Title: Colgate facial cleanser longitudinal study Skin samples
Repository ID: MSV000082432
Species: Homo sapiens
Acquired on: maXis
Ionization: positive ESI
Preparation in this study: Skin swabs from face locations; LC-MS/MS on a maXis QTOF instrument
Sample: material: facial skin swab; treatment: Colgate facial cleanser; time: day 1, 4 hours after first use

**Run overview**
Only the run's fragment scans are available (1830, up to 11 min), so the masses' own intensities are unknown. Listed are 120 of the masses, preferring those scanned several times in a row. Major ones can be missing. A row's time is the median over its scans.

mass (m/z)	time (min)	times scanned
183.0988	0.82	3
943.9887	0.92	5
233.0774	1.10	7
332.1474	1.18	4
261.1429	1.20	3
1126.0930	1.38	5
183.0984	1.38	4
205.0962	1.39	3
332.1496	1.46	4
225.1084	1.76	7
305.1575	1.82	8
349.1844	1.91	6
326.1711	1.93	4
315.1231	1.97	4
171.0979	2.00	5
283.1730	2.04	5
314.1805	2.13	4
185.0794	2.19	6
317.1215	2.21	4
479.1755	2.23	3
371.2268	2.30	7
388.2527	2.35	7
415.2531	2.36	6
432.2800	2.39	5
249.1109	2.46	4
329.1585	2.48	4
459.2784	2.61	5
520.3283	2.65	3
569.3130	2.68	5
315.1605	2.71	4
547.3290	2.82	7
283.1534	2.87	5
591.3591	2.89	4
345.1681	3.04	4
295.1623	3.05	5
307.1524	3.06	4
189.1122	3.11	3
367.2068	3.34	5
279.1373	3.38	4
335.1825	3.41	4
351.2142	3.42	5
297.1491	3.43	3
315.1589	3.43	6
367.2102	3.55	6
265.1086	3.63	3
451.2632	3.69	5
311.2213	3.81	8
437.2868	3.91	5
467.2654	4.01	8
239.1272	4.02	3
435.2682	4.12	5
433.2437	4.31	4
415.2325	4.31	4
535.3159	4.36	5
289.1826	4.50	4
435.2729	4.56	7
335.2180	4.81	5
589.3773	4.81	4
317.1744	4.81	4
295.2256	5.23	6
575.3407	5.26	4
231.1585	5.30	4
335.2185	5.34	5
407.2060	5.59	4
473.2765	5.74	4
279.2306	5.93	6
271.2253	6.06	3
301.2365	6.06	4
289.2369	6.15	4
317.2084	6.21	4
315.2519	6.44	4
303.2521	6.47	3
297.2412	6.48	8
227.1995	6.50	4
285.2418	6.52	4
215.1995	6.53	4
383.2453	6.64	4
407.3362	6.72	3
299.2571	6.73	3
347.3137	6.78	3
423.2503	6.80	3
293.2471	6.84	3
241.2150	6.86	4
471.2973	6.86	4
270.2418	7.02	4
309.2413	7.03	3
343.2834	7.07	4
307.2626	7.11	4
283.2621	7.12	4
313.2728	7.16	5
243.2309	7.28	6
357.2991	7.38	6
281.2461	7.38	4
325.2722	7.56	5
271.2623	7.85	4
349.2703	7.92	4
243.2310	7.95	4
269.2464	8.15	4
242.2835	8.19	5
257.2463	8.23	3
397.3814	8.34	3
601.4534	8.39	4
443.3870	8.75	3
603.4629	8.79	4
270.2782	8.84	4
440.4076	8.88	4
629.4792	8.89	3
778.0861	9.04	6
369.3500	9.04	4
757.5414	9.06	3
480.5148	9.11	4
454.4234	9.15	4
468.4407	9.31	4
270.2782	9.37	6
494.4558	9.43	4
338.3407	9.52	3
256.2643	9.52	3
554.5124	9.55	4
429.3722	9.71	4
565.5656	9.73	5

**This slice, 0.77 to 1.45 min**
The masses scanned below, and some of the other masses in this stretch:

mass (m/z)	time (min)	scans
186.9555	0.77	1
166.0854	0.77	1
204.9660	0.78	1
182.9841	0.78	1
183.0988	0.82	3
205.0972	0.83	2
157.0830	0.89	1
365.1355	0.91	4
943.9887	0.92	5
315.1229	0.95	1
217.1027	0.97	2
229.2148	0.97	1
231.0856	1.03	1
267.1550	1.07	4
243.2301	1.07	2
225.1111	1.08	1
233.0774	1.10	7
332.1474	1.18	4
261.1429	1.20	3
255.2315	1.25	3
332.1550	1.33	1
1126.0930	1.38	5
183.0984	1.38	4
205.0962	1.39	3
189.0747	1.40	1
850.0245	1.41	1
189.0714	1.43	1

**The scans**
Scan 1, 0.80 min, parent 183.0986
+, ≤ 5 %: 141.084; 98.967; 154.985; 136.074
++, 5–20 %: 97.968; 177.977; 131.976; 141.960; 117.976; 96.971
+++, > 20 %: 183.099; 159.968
Likely inorganic or metal-containing ion. (p = 0.80)

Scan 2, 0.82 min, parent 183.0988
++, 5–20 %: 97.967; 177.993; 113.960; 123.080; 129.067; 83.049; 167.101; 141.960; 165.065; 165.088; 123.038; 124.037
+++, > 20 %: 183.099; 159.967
Likely inorganic or metal-containing ion. This scan alone may not settle the call. (p = 0.78)

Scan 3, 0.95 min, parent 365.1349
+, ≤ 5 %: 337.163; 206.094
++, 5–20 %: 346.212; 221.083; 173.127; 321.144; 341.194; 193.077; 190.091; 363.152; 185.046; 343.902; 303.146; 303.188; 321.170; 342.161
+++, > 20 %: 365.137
Best ion formula, uncertain: C20H22NaO5+. This ion alone may not settle the call.

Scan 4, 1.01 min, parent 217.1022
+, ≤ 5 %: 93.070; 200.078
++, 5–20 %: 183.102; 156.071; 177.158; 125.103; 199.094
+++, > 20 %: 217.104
Best ion formula, uncertain: C6H13N6O3+. This scan alone may not settle the call.

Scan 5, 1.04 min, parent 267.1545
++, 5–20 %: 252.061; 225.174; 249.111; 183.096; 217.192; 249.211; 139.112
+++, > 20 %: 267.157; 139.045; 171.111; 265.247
Best ion formula, uncertain: C13H24NaO4+. This scan alone may not settle the call. Some main peaks are unassigned, so the spectrum may be mixed.

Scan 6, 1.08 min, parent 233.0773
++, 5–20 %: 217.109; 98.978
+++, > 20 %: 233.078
Best ion formula, uncertain: C11H14NaO4+. This scan alone may not settle the call.

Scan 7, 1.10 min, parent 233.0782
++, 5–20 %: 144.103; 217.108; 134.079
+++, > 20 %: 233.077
Best ion formula, uncertain: C11H14NaO4+. This scan alone may not settle the call.

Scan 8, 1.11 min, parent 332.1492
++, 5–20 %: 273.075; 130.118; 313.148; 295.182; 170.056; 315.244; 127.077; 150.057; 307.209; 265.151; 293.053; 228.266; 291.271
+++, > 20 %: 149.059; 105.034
Likely formula C18H18O5 ([M+NH4]+, ion C18H22NO5+). This scan alone may not settle the call. (p = 0.71).
Peaks: 273.075: C15H13O5+ | 149.059: C9H9O2+ | 105.034: C7H5O+
Ranked candidates for C18H18O5 [M+NH4]+: Diethylene glycol dibenzoate, O=C(OCCOCCOC(=O)c1ccccc1)c1ccccc1: 0.32 | something else: 0.68

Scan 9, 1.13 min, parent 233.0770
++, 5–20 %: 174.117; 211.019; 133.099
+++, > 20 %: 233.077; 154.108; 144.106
Best ion formula, uncertain: C11H14NaO4+. This scan alone may not settle the call.

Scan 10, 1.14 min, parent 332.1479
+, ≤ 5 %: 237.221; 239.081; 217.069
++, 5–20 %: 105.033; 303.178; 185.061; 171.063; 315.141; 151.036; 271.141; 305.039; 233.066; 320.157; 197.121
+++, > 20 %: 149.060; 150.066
Likely formula C18H18O5 ([M+NH4]+, ion C18H22NO5+). This scan alone may not settle the call. (p = 0.71).
Peaks: 185.061: C12H9O2+ | 149.060: C9H9O2+ | 105.033: C7H5O+
Ranked candidates for C18H18O5 [M+NH4]+: Diethylene glycol dibenzoate, O=C(OCCOCCOC(=O)c1ccccc1)c1ccccc1: 0.32 | something else: 0.68

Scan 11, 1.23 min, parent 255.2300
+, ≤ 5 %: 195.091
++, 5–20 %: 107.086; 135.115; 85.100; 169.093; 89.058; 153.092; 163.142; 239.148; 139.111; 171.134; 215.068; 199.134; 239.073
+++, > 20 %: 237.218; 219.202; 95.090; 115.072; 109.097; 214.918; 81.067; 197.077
Likely formula C16H30O2 ([M+H]+, ion C16H31O2+). Some main peaks are unassigned, so the spectrum may be mixed.

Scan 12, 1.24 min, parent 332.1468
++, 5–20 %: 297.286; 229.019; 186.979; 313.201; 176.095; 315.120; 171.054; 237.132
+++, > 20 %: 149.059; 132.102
Ion formula C18H22NO5+; adduct and structure open. This scan alone may not settle the call. (p = 0.93).
Peaks: 315.120: C18H19O5+ | 149.059: C9H9O2+ | 132.102: C6H14NO2+
Ranked candidates for C18H18O5 [M+NH4]+: Diethylene glycol dibenzoate, O=C(OCCOCCOC(=O)c1ccccc1)c1ccccc1: 0.22 | something else: 0.78

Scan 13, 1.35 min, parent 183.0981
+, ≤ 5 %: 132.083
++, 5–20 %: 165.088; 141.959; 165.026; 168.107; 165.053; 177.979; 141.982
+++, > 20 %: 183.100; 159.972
Likely inorganic or metal-containing ion. This scan alone may not settle the call. (p = 0.53)

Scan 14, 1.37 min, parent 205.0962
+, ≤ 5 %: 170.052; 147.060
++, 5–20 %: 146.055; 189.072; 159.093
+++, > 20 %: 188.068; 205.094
Ion formula C11H13N2O2+; adduct and structure open. This scan alone may not settle the call.

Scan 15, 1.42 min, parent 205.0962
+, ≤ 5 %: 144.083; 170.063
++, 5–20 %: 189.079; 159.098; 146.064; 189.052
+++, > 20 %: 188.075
Ion formula C11H13N2O2+; adduct and structure open. This scan alone may not settle the call. Some main peaks are unassigned, so the spectrum may be mixed.

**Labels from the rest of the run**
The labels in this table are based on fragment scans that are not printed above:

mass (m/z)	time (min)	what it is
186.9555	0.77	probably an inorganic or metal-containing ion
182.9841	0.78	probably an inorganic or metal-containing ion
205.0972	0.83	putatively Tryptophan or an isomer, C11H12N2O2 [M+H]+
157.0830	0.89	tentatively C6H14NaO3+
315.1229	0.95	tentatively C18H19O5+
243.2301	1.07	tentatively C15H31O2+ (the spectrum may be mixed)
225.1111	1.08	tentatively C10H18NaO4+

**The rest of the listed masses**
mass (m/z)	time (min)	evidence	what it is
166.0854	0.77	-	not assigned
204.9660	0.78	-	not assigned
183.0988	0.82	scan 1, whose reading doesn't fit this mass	not assigned
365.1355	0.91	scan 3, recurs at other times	tentatively C20H22NaO5+ (perhaps background, or a peak's tail)
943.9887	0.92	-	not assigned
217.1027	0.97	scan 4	tentatively C6H13N6O3+
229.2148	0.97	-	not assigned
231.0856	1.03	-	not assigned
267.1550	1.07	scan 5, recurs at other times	tentatively C13H24NaO4+ (the spectrum may be mixed) (perhaps background, or a peak's tail)
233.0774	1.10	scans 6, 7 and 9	tentatively C11H14NaO4+
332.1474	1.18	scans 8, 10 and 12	probably C18H18O5 [M+NH4]+
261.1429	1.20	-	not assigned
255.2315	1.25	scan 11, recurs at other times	probably C16H30O2 [M+H]+ (the spectrum may be mixed) (perhaps background, or a peak's tail)
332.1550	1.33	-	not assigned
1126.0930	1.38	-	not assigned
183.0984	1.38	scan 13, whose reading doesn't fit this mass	not assigned
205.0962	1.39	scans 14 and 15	probably C11H13N2O2+
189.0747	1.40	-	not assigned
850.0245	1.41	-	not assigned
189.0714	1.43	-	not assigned